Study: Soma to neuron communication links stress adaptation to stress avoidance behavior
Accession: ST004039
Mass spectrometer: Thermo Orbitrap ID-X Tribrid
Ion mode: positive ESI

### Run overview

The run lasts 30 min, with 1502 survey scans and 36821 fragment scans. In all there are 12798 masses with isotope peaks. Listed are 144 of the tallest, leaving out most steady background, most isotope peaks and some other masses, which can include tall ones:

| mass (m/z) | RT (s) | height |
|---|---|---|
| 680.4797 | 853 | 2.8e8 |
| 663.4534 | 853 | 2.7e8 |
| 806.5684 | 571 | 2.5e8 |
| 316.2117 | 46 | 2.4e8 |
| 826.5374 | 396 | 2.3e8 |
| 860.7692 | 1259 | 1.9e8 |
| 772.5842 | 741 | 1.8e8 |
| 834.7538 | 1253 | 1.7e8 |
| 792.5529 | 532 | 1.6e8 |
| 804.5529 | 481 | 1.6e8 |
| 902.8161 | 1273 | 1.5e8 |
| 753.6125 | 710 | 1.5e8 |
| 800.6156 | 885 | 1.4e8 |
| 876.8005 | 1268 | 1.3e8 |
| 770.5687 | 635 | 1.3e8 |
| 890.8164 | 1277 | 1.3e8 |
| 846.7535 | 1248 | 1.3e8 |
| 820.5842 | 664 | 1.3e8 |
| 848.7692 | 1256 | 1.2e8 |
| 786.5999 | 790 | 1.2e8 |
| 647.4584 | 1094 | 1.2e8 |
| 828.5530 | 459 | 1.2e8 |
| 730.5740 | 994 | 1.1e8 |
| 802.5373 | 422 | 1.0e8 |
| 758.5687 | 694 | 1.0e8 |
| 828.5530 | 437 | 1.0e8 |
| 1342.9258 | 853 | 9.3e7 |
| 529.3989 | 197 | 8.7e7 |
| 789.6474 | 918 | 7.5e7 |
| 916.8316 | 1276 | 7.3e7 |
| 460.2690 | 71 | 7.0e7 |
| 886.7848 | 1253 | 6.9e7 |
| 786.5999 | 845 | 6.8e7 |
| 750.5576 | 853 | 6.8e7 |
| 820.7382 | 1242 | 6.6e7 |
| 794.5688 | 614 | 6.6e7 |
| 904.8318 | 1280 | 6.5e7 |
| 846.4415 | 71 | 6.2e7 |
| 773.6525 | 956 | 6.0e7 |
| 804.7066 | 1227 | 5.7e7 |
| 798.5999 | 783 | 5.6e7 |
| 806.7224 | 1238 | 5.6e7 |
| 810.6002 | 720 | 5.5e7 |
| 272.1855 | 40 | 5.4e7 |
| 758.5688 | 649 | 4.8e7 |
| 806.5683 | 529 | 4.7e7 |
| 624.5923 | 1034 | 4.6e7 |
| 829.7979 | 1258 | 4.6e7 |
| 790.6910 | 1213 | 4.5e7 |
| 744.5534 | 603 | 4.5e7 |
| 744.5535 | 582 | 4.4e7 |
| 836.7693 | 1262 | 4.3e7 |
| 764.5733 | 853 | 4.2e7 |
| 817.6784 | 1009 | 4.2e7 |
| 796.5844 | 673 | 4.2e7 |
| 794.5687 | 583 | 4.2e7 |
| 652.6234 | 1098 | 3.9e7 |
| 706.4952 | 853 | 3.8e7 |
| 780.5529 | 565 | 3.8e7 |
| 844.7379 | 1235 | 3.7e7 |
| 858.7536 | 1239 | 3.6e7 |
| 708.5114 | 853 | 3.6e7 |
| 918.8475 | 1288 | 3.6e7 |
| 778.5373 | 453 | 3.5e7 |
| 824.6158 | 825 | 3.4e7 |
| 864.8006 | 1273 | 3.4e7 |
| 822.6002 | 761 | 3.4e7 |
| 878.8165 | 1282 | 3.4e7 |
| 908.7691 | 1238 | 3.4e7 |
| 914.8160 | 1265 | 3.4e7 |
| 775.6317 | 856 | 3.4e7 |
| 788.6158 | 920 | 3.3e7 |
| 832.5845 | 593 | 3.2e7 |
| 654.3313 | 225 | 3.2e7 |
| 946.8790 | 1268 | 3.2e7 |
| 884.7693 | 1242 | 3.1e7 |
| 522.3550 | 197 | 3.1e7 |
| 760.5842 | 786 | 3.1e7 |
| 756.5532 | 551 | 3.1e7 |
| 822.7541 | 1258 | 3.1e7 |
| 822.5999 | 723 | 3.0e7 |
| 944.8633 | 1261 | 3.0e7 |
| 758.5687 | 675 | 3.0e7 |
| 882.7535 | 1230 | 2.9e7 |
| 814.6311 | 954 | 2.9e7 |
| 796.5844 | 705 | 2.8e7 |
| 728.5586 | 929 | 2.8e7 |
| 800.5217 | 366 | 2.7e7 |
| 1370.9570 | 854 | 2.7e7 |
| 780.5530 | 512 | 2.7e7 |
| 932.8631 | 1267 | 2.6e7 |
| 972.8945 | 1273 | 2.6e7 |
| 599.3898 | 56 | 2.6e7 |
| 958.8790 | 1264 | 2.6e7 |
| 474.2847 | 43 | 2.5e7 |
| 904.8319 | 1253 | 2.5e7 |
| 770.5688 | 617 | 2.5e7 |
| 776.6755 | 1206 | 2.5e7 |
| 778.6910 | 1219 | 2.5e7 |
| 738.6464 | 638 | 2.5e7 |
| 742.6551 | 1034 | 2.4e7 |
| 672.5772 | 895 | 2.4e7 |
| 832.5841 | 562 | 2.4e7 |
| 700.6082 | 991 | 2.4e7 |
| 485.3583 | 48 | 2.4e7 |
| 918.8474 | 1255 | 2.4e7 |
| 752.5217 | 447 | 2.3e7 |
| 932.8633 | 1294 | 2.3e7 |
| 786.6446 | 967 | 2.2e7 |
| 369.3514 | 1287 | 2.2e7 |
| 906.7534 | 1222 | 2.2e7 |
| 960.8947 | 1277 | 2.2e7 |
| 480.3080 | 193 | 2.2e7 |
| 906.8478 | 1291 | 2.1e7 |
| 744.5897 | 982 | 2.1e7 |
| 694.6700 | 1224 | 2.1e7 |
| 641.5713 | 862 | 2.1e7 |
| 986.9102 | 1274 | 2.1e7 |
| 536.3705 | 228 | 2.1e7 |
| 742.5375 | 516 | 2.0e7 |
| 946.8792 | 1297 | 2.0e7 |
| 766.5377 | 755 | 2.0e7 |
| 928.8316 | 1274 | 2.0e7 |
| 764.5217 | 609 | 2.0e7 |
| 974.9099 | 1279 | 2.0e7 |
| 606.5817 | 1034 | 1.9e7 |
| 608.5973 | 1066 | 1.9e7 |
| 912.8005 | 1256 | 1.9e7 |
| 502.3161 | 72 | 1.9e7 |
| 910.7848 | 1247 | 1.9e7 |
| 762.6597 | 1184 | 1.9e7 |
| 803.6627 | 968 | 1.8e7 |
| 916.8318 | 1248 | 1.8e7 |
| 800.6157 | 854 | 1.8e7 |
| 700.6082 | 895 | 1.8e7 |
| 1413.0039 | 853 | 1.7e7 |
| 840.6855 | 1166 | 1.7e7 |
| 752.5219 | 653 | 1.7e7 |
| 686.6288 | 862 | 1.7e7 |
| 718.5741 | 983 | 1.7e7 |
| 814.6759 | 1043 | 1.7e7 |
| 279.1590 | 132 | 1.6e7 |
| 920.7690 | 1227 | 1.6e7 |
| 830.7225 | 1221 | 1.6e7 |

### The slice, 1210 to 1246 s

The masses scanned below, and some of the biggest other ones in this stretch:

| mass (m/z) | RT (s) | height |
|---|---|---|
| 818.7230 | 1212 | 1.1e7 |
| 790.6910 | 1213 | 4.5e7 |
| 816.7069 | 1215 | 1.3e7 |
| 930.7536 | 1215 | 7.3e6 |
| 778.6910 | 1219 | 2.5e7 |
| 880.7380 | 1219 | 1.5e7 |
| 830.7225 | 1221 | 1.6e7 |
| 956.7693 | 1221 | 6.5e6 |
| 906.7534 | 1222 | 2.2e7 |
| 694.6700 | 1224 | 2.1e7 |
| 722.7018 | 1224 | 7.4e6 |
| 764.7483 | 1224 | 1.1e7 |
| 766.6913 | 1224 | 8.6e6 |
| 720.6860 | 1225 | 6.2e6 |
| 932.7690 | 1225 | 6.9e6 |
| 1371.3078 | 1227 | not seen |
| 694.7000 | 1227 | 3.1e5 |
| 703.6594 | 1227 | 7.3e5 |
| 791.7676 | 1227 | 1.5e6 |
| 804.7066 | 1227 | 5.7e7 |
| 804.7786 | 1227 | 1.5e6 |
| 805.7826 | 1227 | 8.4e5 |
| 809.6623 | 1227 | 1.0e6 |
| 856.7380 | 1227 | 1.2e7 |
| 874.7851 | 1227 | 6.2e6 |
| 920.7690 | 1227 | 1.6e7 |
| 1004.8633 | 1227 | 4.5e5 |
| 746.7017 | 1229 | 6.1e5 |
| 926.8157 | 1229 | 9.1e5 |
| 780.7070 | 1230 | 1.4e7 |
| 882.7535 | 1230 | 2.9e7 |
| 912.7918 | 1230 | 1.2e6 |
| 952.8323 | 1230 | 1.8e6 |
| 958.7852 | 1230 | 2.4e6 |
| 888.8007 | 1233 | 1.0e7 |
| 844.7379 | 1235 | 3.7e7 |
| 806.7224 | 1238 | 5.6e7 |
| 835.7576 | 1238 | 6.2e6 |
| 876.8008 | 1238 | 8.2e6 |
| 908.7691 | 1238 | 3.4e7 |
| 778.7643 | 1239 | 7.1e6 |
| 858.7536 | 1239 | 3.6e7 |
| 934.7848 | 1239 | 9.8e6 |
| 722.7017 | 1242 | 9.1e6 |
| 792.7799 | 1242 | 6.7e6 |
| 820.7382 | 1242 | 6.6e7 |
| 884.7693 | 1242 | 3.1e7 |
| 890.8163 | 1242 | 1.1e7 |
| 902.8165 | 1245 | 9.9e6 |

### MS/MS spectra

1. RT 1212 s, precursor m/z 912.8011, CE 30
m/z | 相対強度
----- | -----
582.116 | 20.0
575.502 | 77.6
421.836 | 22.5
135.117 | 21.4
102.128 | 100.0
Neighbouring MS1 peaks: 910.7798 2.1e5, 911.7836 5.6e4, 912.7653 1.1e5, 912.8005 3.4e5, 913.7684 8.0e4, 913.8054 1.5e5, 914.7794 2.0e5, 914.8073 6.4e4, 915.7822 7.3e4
Ion formula probably C58H106NO6+. Confidence 0.86.
Assigned peaks: 575.502 C37H67O4+; 135.117 C10H15+

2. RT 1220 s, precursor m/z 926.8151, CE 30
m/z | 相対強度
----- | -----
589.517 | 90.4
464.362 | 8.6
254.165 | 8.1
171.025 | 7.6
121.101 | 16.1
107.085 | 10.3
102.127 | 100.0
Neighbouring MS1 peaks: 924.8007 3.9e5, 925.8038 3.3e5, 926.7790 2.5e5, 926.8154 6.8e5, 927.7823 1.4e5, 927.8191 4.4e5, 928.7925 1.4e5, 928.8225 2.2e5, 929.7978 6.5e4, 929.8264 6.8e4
Ion formula probably C59H108NO6+. Confidence 0.80.
Assigned peaks: 589.517 C38H69O4+; 121.101 C9H13+; 107.085 C8H11+

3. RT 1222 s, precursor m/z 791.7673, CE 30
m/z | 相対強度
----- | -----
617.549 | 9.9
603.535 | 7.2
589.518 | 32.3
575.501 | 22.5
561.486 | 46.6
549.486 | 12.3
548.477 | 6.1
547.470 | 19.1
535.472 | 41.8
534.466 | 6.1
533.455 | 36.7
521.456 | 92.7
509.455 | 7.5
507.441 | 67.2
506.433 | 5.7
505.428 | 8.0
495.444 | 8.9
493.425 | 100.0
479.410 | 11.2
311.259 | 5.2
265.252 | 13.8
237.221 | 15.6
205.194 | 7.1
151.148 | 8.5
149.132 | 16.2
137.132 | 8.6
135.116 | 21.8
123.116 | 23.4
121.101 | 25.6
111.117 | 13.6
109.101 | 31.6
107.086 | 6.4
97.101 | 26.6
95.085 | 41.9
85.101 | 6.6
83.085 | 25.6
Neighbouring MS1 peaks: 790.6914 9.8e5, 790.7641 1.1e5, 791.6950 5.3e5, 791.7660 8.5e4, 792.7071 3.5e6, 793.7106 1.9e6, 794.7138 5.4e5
Low-mass fragments fit 151.148 C11H19+, 149.132 C11H17+, 137.132 C10H17+, 135.116 C10H15+, 123.116 C9H15+, 121.101 C9H13+, 111.117 C8H15+, 109.101 C8H13+, 107.086 C8H11+, 97.101 C7H13+, 95.085 C7H11+, 85.101 C6H13+, 83.085 C6H11+. Formula: undetermined. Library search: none. The spectrum may be mixed.

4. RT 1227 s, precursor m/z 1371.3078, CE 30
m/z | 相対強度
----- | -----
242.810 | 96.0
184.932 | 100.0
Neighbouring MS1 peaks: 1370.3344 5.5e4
Ion formula probably C88H172NO8+. Another ion of the same compound would help confirm this. Some main peaks are unassigned, so the spectrum may be mixed.

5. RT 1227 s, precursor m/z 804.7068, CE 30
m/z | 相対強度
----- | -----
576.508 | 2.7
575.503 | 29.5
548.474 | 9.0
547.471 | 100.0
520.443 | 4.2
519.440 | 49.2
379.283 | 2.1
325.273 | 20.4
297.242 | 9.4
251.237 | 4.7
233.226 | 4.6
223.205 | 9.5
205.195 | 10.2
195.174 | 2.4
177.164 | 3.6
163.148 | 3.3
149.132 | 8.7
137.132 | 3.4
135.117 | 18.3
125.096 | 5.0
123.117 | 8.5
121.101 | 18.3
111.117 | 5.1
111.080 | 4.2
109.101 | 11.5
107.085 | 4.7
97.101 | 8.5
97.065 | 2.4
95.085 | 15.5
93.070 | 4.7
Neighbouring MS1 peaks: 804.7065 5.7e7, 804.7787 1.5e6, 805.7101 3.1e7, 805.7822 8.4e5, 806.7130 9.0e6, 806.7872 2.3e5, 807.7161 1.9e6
triacylglycerol; TG 47:3; C50H90O6; [M+NH4]+. Only the total of carbons and double bonds is known.
Assigned peaks: 575.503 C37H67O4+; 547.471 C35H63O4+; 519.440 C33H59O4+; 325.273 C20H37O3+; 297.242 C18H33O3+; 251.237 C17H31O+; 233.226 C17H29+; 223.205 C15H27O+; 205.195 C15H25+; 149.132 C11H17+; 135.117 C10H15+; 125.096 C8H13O+; 123.117 C9H15+; 121.101 C9H13+; 111.117 C8H15+; 111.080 C7H11O+; 109.101 C8H13+; 107.085 C8H11+; 97.101 C7H13+; 95.085 C7H11+; 93.070 C7H9+

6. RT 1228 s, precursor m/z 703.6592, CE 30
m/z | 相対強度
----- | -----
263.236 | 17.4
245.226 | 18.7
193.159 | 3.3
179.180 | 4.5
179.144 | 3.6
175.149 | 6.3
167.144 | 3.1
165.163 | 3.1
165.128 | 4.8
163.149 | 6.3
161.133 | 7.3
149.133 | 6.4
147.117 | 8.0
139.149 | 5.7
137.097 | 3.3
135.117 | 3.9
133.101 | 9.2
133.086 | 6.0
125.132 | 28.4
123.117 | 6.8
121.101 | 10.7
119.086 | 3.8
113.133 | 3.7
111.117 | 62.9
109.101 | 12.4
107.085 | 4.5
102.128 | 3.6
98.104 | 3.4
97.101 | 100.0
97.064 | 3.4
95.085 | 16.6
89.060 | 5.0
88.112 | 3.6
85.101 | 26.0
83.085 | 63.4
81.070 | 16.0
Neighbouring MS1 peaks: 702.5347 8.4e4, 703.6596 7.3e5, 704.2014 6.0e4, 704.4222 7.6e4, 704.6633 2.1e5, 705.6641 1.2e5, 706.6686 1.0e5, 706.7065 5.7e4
Ion formula probably C46H87O4+.
Assigned peaks: 263.236 C18H31O+; 245.226 C18H29+; 175.149 C13H19+; 165.128 C11H17O+; 163.149 C12H19+; 161.133 C12H17+; 149.133 C11H17+; 147.117 C11H15+; 139.149 C10H19+; 133.101 C10H13+; 125.132 C9H17+; 123.117 C9H15+; 121.101 C9H13+; 111.117 C8H15+; 109.101 C8H13+; 107.085 C8H11+; 97.101 C7H13+; 95.085 C7H11+; 85.101 C6H13+; 83.085 C6H11+; 81.070 C6H9+

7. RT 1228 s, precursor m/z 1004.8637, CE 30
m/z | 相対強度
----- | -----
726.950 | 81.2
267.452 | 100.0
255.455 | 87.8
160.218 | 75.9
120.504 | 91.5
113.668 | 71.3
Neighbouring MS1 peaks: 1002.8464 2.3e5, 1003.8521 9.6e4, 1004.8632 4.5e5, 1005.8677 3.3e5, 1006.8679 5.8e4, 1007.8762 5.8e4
Ion formula probably C65H114NO6+. This scan alone may not settle the call. Some main peaks are unassigned, so the spectrum may be mixed.

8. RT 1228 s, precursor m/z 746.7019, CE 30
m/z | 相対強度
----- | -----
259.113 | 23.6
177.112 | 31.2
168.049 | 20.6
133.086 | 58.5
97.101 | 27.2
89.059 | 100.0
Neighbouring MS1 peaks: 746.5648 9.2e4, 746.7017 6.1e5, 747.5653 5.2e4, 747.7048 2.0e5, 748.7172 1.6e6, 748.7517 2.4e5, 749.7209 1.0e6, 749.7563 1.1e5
Low-mass fragments fit 133.086 C6H13O3+, 97.101 C7H13+, 89.059 C4H9O2+. Commonly read as 133.086 (polyethylene glycol unit), 89.059 (polyethylene glycol unit), though other structures fit. Formula: undetermined. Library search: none.

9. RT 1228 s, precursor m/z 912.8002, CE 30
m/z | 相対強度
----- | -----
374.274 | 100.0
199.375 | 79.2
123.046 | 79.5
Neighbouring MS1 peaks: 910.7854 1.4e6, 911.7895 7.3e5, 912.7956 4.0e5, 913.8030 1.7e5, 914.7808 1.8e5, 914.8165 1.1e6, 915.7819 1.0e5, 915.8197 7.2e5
Ion formula probably C58H106NO6+. This scan alone may not settle the call. Some main peaks are unassigned, so the spectrum may be mixed.

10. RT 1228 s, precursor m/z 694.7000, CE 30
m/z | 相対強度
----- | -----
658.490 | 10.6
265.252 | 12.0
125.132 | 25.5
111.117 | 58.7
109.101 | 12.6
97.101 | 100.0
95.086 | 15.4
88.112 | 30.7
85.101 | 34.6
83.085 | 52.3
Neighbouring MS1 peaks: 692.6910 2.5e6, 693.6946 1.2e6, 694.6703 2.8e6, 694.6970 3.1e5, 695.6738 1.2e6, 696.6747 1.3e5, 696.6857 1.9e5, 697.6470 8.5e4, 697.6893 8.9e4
Low-mass fragments fit 125.132 C9H17+, 111.117 C8H15+, 109.101 C8H13+, 97.101 C7H13+, 95.086 C7H11+, 88.112 C5H14N+, 85.101 C6H13+, 83.085 C6H11+. Formula: undetermined. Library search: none. The spectrum may be mixed.

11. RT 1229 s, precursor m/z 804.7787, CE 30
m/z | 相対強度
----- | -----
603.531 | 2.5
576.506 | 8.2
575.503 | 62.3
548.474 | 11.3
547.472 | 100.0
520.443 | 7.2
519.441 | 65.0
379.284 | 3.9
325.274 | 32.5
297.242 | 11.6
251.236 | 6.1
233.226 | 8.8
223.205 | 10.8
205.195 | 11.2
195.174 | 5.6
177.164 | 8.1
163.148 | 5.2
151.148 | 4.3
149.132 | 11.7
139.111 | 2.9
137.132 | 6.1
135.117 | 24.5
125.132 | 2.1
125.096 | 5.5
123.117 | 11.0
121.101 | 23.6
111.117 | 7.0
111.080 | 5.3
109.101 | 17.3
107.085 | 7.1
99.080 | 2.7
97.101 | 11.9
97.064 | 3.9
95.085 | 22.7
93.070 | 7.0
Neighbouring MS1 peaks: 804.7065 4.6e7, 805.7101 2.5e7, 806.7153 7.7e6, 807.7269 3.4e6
Low-mass fragments fit 163.148 C12H19+, 149.132 C11H17+, 137.132 C10H17+, 135.117 C10H15+, 125.096 C8H13O+, 123.117 C9H15+, 121.101 C9H13+, 111.117 C8H15+, 111.080 C7H11O+, 109.101 C8H13+, 107.085 C8H11+, 97.101 C7H13+, 95.085 C7H11+, 93.070 C7H9+. Formula: undetermined. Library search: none. The spectrum may be mixed.

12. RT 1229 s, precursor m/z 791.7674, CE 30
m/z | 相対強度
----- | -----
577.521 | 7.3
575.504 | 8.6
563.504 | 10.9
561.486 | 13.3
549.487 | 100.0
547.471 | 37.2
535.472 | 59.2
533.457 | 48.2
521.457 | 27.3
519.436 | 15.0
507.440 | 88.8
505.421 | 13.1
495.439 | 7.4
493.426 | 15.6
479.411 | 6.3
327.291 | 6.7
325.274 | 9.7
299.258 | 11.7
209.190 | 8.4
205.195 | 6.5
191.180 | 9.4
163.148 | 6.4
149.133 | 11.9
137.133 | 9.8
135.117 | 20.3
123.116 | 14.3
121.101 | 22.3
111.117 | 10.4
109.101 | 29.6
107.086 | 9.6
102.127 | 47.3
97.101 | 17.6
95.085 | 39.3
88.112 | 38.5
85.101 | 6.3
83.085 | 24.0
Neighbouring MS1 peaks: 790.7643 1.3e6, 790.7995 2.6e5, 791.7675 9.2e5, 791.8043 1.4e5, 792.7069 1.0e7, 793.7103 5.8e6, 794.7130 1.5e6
Low-mass fragments fit 135.117 C10H15+, 123.116 C9H15+, 121.101 C9H13+, 111.117 C8H15+, 109.101 C8H13+, 107.086 C8H11+, 102.127 C6H16N+, 97.101 C7H13+, 95.085 C7H11+, 88.112 C5H14N+, 85.101 C6H13+, 83.085 C6H11+. Formula: undetermined. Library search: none.

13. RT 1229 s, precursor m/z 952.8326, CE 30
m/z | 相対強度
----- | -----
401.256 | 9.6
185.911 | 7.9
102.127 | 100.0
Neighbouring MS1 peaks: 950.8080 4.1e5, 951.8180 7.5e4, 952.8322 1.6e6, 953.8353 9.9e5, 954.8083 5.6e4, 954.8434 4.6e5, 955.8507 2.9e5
Ion formula probably C61H110NO6+. Confidence 0.72.

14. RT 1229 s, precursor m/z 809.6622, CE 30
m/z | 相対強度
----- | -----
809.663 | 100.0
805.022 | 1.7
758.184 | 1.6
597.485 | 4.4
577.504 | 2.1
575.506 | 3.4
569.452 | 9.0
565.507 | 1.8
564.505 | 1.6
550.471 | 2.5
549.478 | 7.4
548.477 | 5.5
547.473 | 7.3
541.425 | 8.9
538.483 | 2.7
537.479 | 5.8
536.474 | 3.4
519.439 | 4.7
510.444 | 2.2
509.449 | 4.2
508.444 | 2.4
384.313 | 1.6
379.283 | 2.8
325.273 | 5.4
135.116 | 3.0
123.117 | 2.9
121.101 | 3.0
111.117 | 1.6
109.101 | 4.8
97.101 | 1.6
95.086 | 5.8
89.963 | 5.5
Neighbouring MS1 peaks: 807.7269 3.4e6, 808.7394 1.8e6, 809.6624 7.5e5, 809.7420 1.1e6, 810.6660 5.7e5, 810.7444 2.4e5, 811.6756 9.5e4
Comes out with scan 5, and together they fit one molecule, C50H90O6, as [M+NH4]+ there and [M+Na]+ here. The ion is then C50H90NaO6+.
Assigned peaks: 809.663 C50H90NaO6+ precursor; 569.452 C35H62NaO4+; 550.471 C36H63NaO2+•; 541.425 C35H57O4+; 519.439 C33H59O4+; 379.283 C23H39O4+; 325.273 C20H37O3+; 135.116 C10H15+; 123.117 C9H15+; 121.101 C9H13+; 111.117 C8H15+; 109.101 C8H13+; 97.101 C7H13+; 95.086 C7H11+

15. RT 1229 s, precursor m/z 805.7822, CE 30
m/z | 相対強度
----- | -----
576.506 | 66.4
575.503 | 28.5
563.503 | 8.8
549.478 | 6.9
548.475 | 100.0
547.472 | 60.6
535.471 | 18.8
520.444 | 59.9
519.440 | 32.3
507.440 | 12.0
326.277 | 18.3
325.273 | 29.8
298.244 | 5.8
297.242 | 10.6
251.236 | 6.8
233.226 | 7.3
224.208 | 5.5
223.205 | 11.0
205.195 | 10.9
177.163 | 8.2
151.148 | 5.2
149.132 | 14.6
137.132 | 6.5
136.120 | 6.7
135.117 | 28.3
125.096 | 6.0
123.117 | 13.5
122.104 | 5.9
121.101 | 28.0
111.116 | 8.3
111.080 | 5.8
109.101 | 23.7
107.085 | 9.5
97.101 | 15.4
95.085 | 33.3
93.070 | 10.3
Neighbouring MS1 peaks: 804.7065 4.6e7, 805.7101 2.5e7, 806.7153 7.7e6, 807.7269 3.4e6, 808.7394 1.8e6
Low-mass fragments fit 151.148 C11H19+, 149.132 C11H17+, 137.132 C10H17+, 135.117 C10H15+, 125.096 C8H13O+, 123.117 C9H15+, 121.101 C9H13+, 111.116 C8H15+, 111.080 C7H11O+, 109.101 C8H13+, 107.085 C8H11+, 97.101 C7H13+, 95.085 C7H11+, 93.070 C7H9+. Formula: undetermined. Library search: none. The spectrum may be mixed.

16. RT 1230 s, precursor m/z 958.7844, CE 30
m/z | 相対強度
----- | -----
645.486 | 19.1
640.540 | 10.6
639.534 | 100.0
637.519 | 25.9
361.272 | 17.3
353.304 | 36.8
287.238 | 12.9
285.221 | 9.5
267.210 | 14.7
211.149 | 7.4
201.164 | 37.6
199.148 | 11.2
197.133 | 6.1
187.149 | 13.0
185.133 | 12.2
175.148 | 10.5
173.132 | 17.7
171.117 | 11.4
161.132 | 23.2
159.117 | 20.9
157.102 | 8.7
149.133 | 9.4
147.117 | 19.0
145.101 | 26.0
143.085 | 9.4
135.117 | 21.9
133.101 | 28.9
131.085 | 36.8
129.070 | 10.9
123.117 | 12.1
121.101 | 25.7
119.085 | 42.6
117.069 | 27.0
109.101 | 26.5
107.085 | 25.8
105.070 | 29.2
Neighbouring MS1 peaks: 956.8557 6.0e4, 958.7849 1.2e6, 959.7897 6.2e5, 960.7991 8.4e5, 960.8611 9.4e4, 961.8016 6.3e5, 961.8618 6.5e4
triacylglycerol; TG 59:10; C62H100O6; [M+NH4]+.
Assigned peaks: 645.486 C43H65O4+; 640.540 C42H72O4+•; 639.534 C42H71O4+; 637.519 C42H69O4+; 361.272 C23H37O3+; 353.304 C22H41O3+; 285.221 C20H29O+; 267.210 C20H27+; 201.164 C15H21+; 199.148 C15H19+; 197.133 C15H17+; 187.149 C14H19+; 185.133 C14H17+; 175.148 C13H19+; 173.132 C13H17+; 171.117 C13H15+; 161.132 C12H17+; 159.117 C12H15+; 157.102 C12H13+; 149.133 C11H17+; 147.117 C11H15+; 145.101 C11H13+; 143.085 C11H11+; 135.117 C10H15+; 133.101 C10H13+; 131.085 C10H11+; 129.070 C10H9+; 123.117 C9H15+; 121.101 C9H13+; 119.085 C9H11+; 117.069 C9H9+; 109.101 C8H13+; 107.085 C8H11+; 105.070 C8H9+

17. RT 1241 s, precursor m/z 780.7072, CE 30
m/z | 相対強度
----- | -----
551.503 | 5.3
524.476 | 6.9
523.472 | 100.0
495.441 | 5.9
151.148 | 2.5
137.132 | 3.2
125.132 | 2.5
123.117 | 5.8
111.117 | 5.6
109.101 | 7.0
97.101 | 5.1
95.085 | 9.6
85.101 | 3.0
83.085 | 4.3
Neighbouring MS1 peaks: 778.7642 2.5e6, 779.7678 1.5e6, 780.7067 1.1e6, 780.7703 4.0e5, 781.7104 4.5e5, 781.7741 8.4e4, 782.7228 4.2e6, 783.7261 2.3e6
Ion formula probably C48H94NO6+.
Assigned peaks: 551.503 C35H67O4+; 523.472 C33H63O4+; 495.441 C31H59O4+; 123.117 C9H15+; 111.117 C8H15+; 109.101 C8H13+; 97.101 C7H13+; 95.085 C7H11+; 83.085 C6H11+

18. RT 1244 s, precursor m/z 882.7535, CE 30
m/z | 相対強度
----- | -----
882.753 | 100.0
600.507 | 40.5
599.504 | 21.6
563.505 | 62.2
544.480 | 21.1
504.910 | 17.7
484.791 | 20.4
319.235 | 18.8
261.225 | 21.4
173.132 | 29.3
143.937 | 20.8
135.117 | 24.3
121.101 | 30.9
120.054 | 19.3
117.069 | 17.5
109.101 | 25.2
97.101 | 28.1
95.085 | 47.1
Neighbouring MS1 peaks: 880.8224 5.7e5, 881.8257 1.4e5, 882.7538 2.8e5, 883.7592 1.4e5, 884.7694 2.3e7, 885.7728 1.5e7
Ion formula probably C56H100NO6+. Confidence 0.79. Class: Glycerolipids.
Assigned peaks: 882.753 C56H100NO6+ precursor; 599.504 C39H67O4+; 563.505 C39H65NO+•; 173.132 C13H17+; 135.117 C10H15+; 121.101 C9H13+; 117.069 C9H9+; 109.101 C8H13+; 97.101 C7H13+; 95.085 C7H11+

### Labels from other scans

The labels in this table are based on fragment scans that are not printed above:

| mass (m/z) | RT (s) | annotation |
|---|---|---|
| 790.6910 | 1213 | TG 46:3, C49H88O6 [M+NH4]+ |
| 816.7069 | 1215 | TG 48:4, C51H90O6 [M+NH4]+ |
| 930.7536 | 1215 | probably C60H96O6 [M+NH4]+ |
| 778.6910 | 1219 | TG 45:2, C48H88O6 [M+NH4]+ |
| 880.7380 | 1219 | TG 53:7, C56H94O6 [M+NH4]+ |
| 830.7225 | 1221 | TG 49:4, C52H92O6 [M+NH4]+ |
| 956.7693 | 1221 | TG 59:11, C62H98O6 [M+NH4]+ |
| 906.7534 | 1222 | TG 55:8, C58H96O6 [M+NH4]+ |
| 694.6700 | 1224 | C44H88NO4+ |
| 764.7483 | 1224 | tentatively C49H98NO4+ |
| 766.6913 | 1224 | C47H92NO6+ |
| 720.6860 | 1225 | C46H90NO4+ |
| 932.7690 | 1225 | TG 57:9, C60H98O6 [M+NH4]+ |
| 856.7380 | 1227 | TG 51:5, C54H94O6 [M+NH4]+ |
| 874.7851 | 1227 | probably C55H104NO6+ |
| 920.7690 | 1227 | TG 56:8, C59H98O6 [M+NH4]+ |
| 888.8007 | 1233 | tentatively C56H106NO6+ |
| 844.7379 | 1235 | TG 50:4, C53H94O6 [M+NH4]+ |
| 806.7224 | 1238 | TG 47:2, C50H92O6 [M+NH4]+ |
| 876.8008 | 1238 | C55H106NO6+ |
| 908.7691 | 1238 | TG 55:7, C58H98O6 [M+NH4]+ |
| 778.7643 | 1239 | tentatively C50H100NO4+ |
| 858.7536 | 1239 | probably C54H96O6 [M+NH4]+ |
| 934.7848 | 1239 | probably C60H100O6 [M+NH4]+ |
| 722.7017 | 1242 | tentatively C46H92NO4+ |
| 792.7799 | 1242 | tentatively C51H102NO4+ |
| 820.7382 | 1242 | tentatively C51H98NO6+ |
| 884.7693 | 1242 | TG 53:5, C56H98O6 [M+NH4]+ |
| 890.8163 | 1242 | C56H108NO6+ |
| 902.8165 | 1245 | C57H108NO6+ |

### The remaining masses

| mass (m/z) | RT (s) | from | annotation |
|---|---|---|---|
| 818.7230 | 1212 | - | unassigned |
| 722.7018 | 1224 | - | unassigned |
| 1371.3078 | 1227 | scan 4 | tentatively C88H172NO8+ (the spectrum may be mixed) (not in the survey scan, so doubtful) |
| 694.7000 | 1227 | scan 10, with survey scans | probably an isotope peak of 692.6909 |
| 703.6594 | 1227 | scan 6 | tentatively C46H87O4+ |
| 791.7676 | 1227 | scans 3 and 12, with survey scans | probably an isotope peak of 790.7644 |
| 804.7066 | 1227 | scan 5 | TG 47:3, C50H90O6 [M+NH4]+ |
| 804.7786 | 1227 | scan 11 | unassigned |
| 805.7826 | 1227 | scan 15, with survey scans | probably an isotope peak of 804.7786 |
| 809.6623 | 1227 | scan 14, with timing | probably [M+Na]+ of the molecule that gives 804.7066 (TG 47:3) |
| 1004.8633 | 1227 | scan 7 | tentatively C65H114NO6+ (the spectrum may be mixed) |
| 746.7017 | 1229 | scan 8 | unassigned |
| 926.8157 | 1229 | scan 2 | tentatively C59H108NO6+ |
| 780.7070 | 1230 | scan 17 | tentatively C48H94NO6+ |
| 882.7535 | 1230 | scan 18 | tentatively C56H100NO6+ |
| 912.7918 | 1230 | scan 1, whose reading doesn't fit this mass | unassigned |
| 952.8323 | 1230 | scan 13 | tentatively C61H110NO6+ |
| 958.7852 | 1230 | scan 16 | TG 59:10, C62H100O6 [M+NH4]+ |
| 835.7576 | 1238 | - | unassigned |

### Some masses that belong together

- At 1227 s, 2 masses probably come from one molecule, TG 47:3 (C50H90O6): 804.7066 [M+NH4]+ and 809.6623 [M+Na]+.